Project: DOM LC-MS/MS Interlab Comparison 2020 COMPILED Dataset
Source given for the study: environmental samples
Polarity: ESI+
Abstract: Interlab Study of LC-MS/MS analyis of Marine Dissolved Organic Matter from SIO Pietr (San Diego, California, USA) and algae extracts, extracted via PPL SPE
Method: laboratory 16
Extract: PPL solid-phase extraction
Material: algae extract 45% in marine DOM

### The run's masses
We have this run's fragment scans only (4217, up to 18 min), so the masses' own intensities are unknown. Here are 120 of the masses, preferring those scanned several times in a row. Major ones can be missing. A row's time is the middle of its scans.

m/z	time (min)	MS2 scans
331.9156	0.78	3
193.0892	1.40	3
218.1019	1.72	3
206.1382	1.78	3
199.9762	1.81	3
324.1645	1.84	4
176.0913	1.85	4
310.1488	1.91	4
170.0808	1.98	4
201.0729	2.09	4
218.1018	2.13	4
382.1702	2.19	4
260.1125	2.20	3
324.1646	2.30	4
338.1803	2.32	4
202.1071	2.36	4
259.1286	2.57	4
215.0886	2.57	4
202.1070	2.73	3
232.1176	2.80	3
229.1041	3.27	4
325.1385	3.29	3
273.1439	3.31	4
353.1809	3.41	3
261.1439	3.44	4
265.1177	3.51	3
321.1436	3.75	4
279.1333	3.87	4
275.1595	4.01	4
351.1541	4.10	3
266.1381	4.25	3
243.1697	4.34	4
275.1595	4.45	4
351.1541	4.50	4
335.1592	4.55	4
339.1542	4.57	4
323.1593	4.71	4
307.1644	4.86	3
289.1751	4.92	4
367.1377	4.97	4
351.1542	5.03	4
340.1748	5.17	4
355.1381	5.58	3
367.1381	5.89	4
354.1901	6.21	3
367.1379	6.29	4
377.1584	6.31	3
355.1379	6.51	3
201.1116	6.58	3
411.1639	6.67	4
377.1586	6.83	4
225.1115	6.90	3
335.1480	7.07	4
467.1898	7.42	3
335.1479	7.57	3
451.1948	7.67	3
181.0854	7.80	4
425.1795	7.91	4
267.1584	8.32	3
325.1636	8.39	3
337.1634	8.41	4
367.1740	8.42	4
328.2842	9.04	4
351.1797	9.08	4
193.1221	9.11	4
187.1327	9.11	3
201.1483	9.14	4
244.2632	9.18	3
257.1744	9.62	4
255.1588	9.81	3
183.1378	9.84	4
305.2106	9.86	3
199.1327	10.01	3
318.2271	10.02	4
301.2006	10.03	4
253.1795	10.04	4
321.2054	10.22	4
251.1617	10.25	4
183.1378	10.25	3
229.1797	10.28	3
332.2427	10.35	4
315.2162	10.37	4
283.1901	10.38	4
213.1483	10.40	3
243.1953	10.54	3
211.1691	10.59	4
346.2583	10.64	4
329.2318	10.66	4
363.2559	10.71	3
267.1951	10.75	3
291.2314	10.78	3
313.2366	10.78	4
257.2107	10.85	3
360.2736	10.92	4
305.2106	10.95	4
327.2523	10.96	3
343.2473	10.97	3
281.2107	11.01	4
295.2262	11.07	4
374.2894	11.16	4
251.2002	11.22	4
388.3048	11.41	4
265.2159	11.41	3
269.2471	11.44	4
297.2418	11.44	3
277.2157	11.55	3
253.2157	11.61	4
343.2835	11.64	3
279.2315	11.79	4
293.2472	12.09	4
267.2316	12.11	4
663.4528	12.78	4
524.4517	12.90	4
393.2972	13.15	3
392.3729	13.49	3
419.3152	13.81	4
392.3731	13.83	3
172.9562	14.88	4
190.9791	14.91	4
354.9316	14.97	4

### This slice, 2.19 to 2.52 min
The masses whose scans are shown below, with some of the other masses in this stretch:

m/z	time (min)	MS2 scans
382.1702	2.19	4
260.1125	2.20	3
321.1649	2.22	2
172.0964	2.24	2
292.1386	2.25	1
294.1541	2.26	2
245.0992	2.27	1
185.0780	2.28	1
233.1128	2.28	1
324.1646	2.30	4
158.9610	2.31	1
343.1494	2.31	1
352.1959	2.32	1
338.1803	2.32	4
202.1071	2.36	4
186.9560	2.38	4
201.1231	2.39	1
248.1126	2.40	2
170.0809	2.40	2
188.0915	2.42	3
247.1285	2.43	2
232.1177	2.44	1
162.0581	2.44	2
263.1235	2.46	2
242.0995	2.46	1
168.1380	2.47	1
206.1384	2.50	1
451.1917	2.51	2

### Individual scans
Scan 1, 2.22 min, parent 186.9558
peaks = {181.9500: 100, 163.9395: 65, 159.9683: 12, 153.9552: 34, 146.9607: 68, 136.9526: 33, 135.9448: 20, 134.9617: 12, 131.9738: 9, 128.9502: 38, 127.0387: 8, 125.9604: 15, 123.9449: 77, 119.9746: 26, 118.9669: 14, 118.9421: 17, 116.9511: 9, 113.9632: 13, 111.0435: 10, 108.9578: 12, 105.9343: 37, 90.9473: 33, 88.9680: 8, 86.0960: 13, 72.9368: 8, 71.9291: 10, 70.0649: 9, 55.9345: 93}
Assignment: Reads as inorganic or metal-containing ion.

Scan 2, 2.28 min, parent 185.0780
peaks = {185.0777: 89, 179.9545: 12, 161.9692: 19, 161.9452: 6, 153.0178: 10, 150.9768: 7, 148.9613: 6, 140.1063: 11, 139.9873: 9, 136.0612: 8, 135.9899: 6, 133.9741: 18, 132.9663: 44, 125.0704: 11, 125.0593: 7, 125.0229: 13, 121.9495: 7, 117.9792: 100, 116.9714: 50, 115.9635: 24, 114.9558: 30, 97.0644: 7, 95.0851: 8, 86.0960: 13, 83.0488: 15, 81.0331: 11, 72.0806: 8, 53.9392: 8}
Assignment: Fragments with one fitting formula: 136.0612 C5H6N5+, 125.0704 C6H9N2O+, 125.0229 C6H5O3+.

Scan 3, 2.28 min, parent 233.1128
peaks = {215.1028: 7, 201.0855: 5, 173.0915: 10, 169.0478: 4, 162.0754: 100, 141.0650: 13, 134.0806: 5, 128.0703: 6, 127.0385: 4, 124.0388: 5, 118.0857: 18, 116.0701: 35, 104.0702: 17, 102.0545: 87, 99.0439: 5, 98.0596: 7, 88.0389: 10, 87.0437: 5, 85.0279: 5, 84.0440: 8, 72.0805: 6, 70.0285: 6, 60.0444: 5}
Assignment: Likely formula C9H16N2O5 ([M+H]+, ion C9H17N2O5+). Class: Carboxylic acids and derivatives.
Fragment ions: 60.0444 = C2H6NO+; 70.0285 = C3H4NO+; 72.0805 = C4H10N+; 84.0440 = C4H6NO+; 85.0279 = C4H5O2+; 87.0437 = C4H7O2+; 88.0389 = C3H6NO2+; 98.0596 = C5H8NO+; 99.0439 = C5H7O2+; 102.0545 = C4H8NO2+; 104.0702 = C4H10NO2+; 116.0701 = C5H10NO2+; 118.0857 = C5H12NO2+; 124.0388 = C6H6NO2+; 127.0385 = C6H7O3+; 128.0703 = C6H10NO2+; 134.0806 = C5H12NO3+; 141.0650 = C6H9N2O2+; 162.0754 = C6H12NO4+; 173.0915 = C7H13N2O3+; 201.0855 = C8H13N2O4+; 215.1028 = C9H15N2O4+

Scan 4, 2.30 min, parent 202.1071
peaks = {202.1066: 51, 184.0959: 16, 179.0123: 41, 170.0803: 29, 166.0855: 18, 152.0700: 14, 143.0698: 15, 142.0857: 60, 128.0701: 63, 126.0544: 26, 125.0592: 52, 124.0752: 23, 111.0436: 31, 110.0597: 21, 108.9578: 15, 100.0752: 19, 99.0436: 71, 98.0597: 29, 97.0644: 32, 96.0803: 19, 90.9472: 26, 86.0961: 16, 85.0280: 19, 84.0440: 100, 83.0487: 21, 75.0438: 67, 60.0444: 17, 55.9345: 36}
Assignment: Ion formula C9H16NO4+; adduct and structure open.
Fragment ions: 60.0444 = C2H6NO+; 75.0438 = C3H7O2+; 83.0487 = C5H7O+; 84.0440 = C4H6NO+; 85.0280 = C4H5O2+; 86.0961 = C5H12N+; 96.0803 = C6H10N+; 97.0644 = C6H9O+; 98.0597 = C5H8NO+; 99.0436 = C5H7O2+; 100.0752 = C5H10NO+; 110.0597 = C6H8NO+; 111.0436 = C6H7O2+; 124.0752 = C7H10NO+; 125.0592 = C7H9O2+; 126.0544 = C6H8NO2+; 128.0701 = C6H10NO2+; 142.0857 = C7H12NO2+; 143.0698 = C7H11O3+; 152.0700 = C8H10NO2+; 166.0855 = C9H12NO2+; 170.0803 = C8H12NO3+; 184.0959 = C9H14NO3+; 202.1066 = C9H16NO4+ precursor

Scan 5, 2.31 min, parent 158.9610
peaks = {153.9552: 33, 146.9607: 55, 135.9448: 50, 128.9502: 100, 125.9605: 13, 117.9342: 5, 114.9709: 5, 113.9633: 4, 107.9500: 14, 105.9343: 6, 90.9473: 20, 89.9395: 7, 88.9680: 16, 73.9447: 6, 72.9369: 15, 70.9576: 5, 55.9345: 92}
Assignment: Reads as inorganic or metal-containing ion.

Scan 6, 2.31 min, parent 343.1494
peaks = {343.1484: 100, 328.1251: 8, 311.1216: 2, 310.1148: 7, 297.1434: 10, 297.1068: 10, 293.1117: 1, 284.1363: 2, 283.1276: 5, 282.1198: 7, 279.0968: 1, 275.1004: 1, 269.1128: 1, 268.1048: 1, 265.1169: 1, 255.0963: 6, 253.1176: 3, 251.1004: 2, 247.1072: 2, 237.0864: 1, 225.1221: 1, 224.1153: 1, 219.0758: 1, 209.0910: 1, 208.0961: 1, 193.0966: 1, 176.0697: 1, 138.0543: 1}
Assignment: Likely formula C15H22N2O7 ([M+H]+, ion C15H23N2O7+). Class: Carboxylic acids and derivatives.
Fragment ions: 138.0543 = C7H8NO2+; 176.0697 = C10H10NO2+; 193.0966 = C10H13N2O2+; 208.0961 = C11H14NO3+; 209.0910 = C10H13N2O3+; 225.1221 = C11H17N2O3+; 237.0864 = C11H13N2O4+; 247.1072 = C13H15N2O3+; 253.1176 = C12H17N2O4+; 255.0963 = C11H15N2O5+; 265.1169 = C13H17N2O4+; 269.1128 = C12H17N2O5+; 279.0968 = C13H15N2O5+; 282.1198 = C13H18N2O5+•; 283.1276 = C13H19N2O5+; 284.1363 = C13H20N2O5+•; 293.1117 = C14H17N2O5+; 297.1068 = C13H17N2O6+; 297.1434 = C14H21N2O5+; 310.1148 = C14H18N2O6+•; 328.1251 = C14H20N2O7+•; 343.1484 = C15H23N2O7+ precursor

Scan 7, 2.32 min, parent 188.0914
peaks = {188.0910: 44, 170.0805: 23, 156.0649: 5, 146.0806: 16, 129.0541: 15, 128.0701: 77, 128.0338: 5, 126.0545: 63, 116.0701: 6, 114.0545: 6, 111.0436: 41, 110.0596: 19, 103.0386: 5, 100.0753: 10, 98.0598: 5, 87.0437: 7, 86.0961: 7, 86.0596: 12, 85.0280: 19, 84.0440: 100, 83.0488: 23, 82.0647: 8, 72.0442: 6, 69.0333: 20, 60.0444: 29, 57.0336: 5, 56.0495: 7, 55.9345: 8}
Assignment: Ion formula C8H14NO4+; adduct and structure open. Class: Organooxygen compounds.
Fragment ions: 56.0495 = C3H6N+; 57.0336 = C3H5O+; 60.0444 = C2H6NO+; 69.0333 = C4H5O+; 72.0442 = C3H6NO+; 82.0647 = C5H8N+; 83.0488 = C5H7O+; 84.0440 = C4H6NO+; 85.0280 = C4H5O2+; 86.0596 = C4H8NO+; 86.0961 = C5H12N+; 87.0437 = C4H7O2+; 98.0598 = C5H8NO+; 100.0753 = C5H10NO+; 103.0386 = C4H7O3+; 110.0596 = C6H8NO+; 111.0436 = C6H7O2+; 114.0545 = C5H8NO2+; 116.0701 = C5H10NO2+; 126.0545 = C6H8NO2+; 128.0338 = C5H6NO3+; 128.0701 = C6H10NO2+; 129.0541 = C6H9O3+; 146.0806 = C6H12NO3+; 156.0649 = C7H10NO3+; 170.0805 = C8H12NO3+; 188.0910 = C8H14NO4+ precursor

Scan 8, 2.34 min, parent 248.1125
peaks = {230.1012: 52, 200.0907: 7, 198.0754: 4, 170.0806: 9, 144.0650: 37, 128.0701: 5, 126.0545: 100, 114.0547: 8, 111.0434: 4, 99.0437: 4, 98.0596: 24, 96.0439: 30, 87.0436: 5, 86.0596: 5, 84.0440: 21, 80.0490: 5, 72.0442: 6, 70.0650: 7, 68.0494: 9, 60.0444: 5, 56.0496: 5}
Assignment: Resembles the [M+H-H2O]+ spectrum of N-Acetyl-D-Mannosamine (CC(O)=NC(C=O)C(O)C(O)C(O)CO, m/z 204.0866); the precursor differs by +C2H4O. Ion formula C10H18NO6+. The formula is firmer than the structure.
Fragment ions: 56.0496 = C3H6N+; 60.0444 = C2H6NO+; 68.0494 = C4H6N+; 70.0650 = C4H8N+; 72.0442 = C3H6NO+; 80.0490 = C5H6N+; 84.0440 = C4H6NO+; 86.0596 = C4H8NO+; 96.0439 = C5H6NO+; 98.0596 = C5H8NO+; 99.0437 = C5H7O2+; 114.0547 = C5H8NO2+; 126.0545 = C6H8NO2+; 128.0701 = C6H10NO2+; 144.0650 = C6H10NO3+; 170.0806 = C8H12NO3+; 230.1012 = C10H16NO5+

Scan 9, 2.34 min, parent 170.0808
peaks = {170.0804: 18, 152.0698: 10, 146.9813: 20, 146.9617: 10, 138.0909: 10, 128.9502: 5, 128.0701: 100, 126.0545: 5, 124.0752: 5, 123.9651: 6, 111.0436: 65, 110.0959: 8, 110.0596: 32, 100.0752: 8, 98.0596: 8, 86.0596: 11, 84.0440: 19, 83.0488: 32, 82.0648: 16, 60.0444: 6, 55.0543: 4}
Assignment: Ion formula C8H12NO3+; adduct and structure open.
Fragment ions: 55.0543 = C4H7+; 60.0444 = C2H6NO+; 82.0648 = C5H8N+; 83.0488 = C5H7O+; 84.0440 = C4H6NO+; 86.0596 = C4H8NO+; 98.0596 = C5H8NO+; 100.0752 = C5H10NO+; 110.0596 = C6H8NO+; 111.0436 = C6H7O2+; 124.0752 = C7H10NO+; 126.0545 = C6H8NO2+; 128.0701 = C6H10NO2+; 152.0698 = C8H10NO2+; 170.0804 = C8H12NO3+ precursor

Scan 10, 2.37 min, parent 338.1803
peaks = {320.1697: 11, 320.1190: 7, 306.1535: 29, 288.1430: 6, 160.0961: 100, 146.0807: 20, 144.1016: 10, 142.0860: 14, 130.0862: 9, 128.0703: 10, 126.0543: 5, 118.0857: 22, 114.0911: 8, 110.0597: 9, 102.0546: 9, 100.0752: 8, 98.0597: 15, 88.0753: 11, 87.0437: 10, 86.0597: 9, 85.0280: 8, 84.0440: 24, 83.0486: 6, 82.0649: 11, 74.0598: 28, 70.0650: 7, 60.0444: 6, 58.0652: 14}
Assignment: Ion formula C14H28NO8+; adduct and structure open. Class: Organooxygen compounds.
Fragment ions: 58.0652 = C3H8N+; 60.0444 = C2H6NO+; 70.0650 = C4H8N+; 74.0598 = C3H8NO+; 82.0649 = C5H8N+; 83.0486 = C5H7O+; 84.0440 = C4H6NO+; 85.0280 = C4H5O2+; 86.0597 = C4H8NO+; 87.0437 = C4H7O2+; 88.0753 = C4H10NO+; 98.0597 = C5H8NO+; 100.0752 = C5H10NO+; 102.0546 = C4H8NO2+; 110.0597 = C6H8NO+; 114.0911 = C6H12NO+; 118.0857 = C5H12NO2+; 126.0543 = C6H8NO2+; 128.0703 = C6H10NO2+; 130.0862 = C6H12NO2+; 142.0860 = C7H12NO2+; 144.1016 = C7H14NO2+; 146.0807 = C6H12NO3+; 160.0961 = C7H14NO3+; 288.1430 = C13H22NO6+; 306.1535 = C13H24NO7+; 320.1697 = C14H26NO7+

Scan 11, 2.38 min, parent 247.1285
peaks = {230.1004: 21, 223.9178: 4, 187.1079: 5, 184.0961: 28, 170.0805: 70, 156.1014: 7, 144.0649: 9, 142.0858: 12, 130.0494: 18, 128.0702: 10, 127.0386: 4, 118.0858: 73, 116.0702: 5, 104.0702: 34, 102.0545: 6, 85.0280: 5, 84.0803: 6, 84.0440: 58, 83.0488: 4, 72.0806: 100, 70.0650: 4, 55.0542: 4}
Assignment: Likely formula C10H18N2O5 ([M+H]+, ion C10H19N2O5+).
Fragment ions: 55.0542 = C4H7+; 70.0650 = C4H8N+; 72.0806 = C4H10N+; 83.0488 = C5H7O+; 84.0440 = C4H6NO+; 84.0803 = C5H10N+; 85.0280 = C4H5O2+; 102.0545 = C4H8NO2+; 104.0702 = C4H10NO2+; 116.0702 = C5H10NO2+; 118.0858 = C5H12NO2+; 127.0386 = C6H7O3+; 128.0702 = C6H10NO2+; 130.0494 = C5H8NO3+; 142.0858 = C7H12NO2+; 144.0649 = C6H10NO3+; 156.1014 = C8H14NO2+; 170.0805 = C8H12NO3+; 184.0961 = C9H14NO3+; 187.1079 = C8H15N2O3+

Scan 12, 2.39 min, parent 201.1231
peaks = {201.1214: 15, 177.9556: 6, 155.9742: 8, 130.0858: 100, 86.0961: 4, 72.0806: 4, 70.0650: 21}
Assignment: Ion formula C9H17N2O3+; adduct and structure open.
Fragment ions: 70.0650 = C4H8N+; 72.0806 = C4H10N+; 86.0961 = C5H12N+; 130.0858 = C6H12NO2+; 201.1214 = C9H17N2O3+ precursor

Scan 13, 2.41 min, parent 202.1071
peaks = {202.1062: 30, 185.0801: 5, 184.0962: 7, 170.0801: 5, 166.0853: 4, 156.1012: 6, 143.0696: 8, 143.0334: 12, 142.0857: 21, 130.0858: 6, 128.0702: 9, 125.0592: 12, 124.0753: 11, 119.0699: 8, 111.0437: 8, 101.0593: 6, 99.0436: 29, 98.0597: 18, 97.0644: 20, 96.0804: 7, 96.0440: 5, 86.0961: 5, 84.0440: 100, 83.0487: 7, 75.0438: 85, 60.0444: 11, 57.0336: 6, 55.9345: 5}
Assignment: Ion formula C9H16NO4+; adduct and structure open.
Fragment ions: 57.0336 = C3H5O+; 60.0444 = C2H6NO+; 75.0438 = C3H7O2+; 83.0487 = C5H7O+; 84.0440 = C4H6NO+; 86.0961 = C5H12N+; 96.0440 = C5H6NO+; 96.0804 = C6H10N+; 97.0644 = C6H9O+; 98.0597 = C5H8NO+; 99.0436 = C5H7O2+; 101.0593 = C5H9O2+; 111.0437 = C6H7O2+; 119.0699 = C5H11O3+; 124.0753 = C7H10NO+; 125.0592 = C7H9O2+; 128.0702 = C6H10NO2+; 130.0858 = C6H12NO2+; 142.0857 = C7H12NO2+; 143.0334 = C6H7O4+; 143.0696 = C7H11O3+; 156.1012 = C8H14NO2+; 166.0853 = C9H12NO2+; 170.0801 = C8H12NO3+; 184.0962 = C9H14NO3+; 185.0801 = C9H13O4+; 202.1062 = C9H16NO4+ precursor

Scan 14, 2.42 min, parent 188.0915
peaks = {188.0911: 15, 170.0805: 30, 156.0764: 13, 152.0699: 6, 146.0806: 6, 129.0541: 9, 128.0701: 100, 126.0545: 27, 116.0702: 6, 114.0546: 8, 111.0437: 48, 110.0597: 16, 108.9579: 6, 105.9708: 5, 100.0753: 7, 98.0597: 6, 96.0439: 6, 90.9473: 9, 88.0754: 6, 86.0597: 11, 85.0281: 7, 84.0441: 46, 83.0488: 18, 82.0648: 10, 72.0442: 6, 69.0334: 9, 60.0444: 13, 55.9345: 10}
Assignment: Ion formula C8H14NO4+; adduct and structure open. Class: Organooxygen compounds.
Fragment ions: 60.0444 = C2H6NO+; 69.0334 = C4H5O+; 72.0442 = C3H6NO+; 82.0648 = C5H8N+; 83.0488 = C5H7O+; 84.0441 = C4H6NO+; 85.0281 = C4H5O2+; 86.0597 = C4H8NO+; 88.0754 = C4H10NO+; 96.0439 = C5H6NO+; 98.0597 = C5H8NO+; 100.0753 = C5H10NO+; 110.0597 = C6H8NO+; 111.0437 = C6H7O2+; 114.0546 = C5H8NO2+; 116.0702 = C5H10NO2+; 126.0545 = C6H8NO2+; 128.0701 = C6H10NO2+; 129.0541 = C6H9O3+; 146.0806 = C6H12NO3+; 152.0699 = C8H10NO2+; 170.0805 = C8H12NO3+; 188.0911 = C8H14NO4+ precursor

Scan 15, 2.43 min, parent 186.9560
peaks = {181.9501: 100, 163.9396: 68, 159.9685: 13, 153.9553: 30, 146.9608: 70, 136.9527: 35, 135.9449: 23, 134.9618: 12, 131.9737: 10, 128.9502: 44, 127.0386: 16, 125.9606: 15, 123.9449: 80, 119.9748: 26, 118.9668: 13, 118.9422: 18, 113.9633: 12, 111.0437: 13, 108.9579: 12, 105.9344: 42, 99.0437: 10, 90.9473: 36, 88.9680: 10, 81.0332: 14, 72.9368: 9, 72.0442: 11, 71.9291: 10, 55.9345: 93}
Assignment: Reads as inorganic or metal-containing ion.

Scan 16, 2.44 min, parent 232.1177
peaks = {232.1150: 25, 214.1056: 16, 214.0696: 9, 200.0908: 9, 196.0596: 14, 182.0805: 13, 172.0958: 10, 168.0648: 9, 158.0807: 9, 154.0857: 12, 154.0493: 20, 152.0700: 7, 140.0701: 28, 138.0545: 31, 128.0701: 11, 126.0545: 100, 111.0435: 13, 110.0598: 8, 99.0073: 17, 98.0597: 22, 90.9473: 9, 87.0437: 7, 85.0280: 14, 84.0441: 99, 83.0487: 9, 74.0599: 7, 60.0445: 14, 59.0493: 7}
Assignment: Ion formula C10H18NO5+; adduct and structure open.
Fragment ions: 59.0493 = C3H7O+; 60.0445 = C2H6NO+; 74.0599 = C3H8NO+; 83.0487 = C5H7O+; 84.0441 = C4H6NO+; 85.0280 = C4H5O2+; 87.0437 = C4H7O2+; 98.0597 = C5H8NO+; 99.0073 = C4H3O3+; 110.0598 = C6H8NO+; 111.0435 = C6H7O2+; 126.0545 = C6H8NO2+; 128.0701 = C6H10NO2+; 138.0545 = C7H8NO2+; 140.0701 = C7H10NO2+; 152.0700 = C8H10NO2+; 154.0493 = C7H8NO3+; 154.0857 = C8H12NO2+; 158.0807 = C7H12NO3+; 168.0648 = C8H10NO3+; 172.0958 = C8H14NO3+; 182.0805 = C9H12NO3+; 200.0908 = C9H14NO4+; 232.1150 = C10H18NO5+ precursor

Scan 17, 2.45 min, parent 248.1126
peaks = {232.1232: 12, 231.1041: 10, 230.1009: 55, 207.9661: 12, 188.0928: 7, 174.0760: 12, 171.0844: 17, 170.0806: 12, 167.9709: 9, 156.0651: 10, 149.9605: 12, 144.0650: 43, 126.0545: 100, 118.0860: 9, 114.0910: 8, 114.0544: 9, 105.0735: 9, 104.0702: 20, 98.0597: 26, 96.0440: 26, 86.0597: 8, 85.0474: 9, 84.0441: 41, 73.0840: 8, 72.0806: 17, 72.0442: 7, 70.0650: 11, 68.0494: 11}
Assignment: Ion formula C10H18NO6+; adduct and structure open.
Fragment ions: 68.0494 = C4H6N+; 70.0650 = C4H8N+; 72.0442 = C3H6NO+; 72.0806 = C4H10N+; 84.0441 = C4H6NO+; 86.0597 = C4H8NO+; 96.0440 = C5H6NO+; 98.0597 = C5H8NO+; 104.0702 = C4H10NO2+; 114.0544 = C5H8NO2+; 114.0910 = C6H12NO+; 118.0860 = C5H12NO2+; 126.0545 = C6H8NO2+; 144.0650 = C6H10NO3+; 156.0651 = C7H10NO3+; 170.0806 = C8H12NO3+; 174.0760 = C7H12NO4+; 230.1009 = C10H16NO5+

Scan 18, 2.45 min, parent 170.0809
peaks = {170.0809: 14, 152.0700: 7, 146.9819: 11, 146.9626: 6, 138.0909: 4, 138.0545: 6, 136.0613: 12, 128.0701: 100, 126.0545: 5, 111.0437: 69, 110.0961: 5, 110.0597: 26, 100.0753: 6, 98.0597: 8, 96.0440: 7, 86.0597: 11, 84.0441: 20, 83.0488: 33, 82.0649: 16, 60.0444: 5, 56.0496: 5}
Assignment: Ion formula C8H12NO3+; adduct and structure open.
Fragment ions: 56.0496 = C3H6N+; 60.0444 = C2H6NO+; 82.0649 = C5H8N+; 83.0488 = C5H7O+; 84.0441 = C4H6NO+; 86.0597 = C4H8NO+; 96.0440 = C5H6NO+; 98.0597 = C5H8NO+; 100.0753 = C5H10NO+; 110.0597 = C6H8NO+; 111.0437 = C6H7O2+; 126.0545 = C6H8NO2+; 128.0701 = C6H10NO2+; 138.0545 = C7H8NO2+; 152.0700 = C8H10NO2+; 170.0809 = C8H12NO3+ precursor

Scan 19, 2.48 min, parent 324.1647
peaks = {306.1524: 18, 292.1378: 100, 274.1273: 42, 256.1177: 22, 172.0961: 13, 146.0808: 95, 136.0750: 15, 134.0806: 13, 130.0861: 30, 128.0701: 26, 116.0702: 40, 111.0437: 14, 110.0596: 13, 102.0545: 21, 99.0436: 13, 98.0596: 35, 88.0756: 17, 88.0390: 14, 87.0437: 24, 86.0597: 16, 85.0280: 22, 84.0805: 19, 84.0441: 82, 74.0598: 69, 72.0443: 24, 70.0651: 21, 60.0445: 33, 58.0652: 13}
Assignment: Ion formula C13H26NO8+; adduct and structure open.
Fragment ions: 58.0652 = C3H8N+; 60.0445 = C2H6NO+; 70.0651 = C4H8N+; 72.0443 = C3H6NO+; 74.0598 = C3H8NO+; 84.0441 = C4H6NO+; 84.0805 = C5H10N+; 85.0280 = C4H5O2+; 86.0597 = C4H8NO+; 87.0437 = C4H7O2+; 88.0390 = C3H6NO2+; 88.0756 = C4H10NO+; 98.0596 = C5H8NO+; 99.0436 = C5H7O2+; 102.0545 = C4H8NO2+; 110.0596 = C6H8NO+; 111.0437 = C6H7O2+; 116.0702 = C5H10NO2+; 128.0701 = C6H10NO2+; 130.0861 = C6H12NO2+; 134.0806 = C5H12NO3+; 136.0750 = C8H10NO+; 146.0808 = C6H12NO3+; 172.0961 = C8H14NO3+; 256.1177 = C12H18NO5+; 274.1273 = C12H20NO6+; 292.1378 = C12H22NO7+

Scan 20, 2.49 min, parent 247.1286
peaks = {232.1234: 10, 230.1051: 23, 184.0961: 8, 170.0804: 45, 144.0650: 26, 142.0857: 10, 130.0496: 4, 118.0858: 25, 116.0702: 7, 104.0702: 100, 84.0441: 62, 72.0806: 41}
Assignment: Likely formula C10H18N2O5 ([M+H]+, ion C10H19N2O5+).
Fragment ions: 72.0806 = C4H10N+; 84.0441 = C4H6NO+; 104.0702 = C4H10NO2+; 116.0702 = C5H10NO2+; 118.0858 = C5H12NO2+; 130.0496 = C5H8NO3+; 142.0857 = C7H12NO2+; 144.0650 = C6H10NO3+; 170.0804 = C8H12NO3+; 184.0961 = C9H14NO3+

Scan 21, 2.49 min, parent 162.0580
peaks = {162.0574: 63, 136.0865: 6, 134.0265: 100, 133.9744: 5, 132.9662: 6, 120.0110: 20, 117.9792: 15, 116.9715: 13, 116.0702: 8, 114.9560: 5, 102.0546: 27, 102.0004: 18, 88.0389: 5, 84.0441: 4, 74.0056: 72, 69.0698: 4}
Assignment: Tentative composition C6H12NO2S+. This spectrum alone may not be enough to confirm it.
Fragment ions: 69.0698 = C5H9+; 74.0056 = C2H4NS+; 84.0441 = C4H6NO+; 88.0389 = C3H6NO2+; 102.0004 = C3H4NOS+; 102.0546 = C4H8NO2+; 116.0702 = C5H10NO2+; 120.0110 = C3H6NO2S+; 134.0265 = C4H8NO2S+; 162.0574 = C6H12NO2S+ precursor
Ranked candidates for C6H11NO2S [M+H]+: S-allyl-L-cysteine, C=CCSCC(N)C(=O)O: 23%; not listed: 77%

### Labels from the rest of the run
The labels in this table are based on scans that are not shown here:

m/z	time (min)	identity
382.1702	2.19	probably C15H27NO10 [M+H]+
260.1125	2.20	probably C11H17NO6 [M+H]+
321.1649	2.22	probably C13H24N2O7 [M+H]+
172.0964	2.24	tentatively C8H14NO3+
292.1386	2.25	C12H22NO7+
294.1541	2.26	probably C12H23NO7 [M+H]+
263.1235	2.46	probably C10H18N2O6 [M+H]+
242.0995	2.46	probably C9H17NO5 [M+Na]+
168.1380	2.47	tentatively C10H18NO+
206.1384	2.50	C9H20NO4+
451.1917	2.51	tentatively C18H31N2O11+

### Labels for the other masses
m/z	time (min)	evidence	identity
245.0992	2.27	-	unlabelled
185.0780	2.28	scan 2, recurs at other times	unlabelled (perhaps background, or a peak's tail)
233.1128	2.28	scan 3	probably C9H16N2O5 [M+H]+
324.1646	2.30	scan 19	C13H26NO8+
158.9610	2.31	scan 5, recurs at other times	probably an inorganic or metal-containing ion (perhaps background, or a peak's tail)
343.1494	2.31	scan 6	probably C15H22N2O7 [M+H]+
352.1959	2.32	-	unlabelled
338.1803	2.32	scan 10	C14H28NO8+
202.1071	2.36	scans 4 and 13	C9H16NO4+
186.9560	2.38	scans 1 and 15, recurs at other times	probably an inorganic or metal-containing ion (perhaps background, or a peak's tail)
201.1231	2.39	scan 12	C9H17N2O3+
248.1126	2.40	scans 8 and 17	C10H18NO6+
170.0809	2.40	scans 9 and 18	C8H12NO3+
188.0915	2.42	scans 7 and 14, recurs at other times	C8H14NO4+ (perhaps background, or a peak's tail)
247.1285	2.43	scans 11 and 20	probably C10H18N2O5 [M+H]+
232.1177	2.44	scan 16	C10H18NO5+
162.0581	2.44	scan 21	tentatively C6H12NO2S+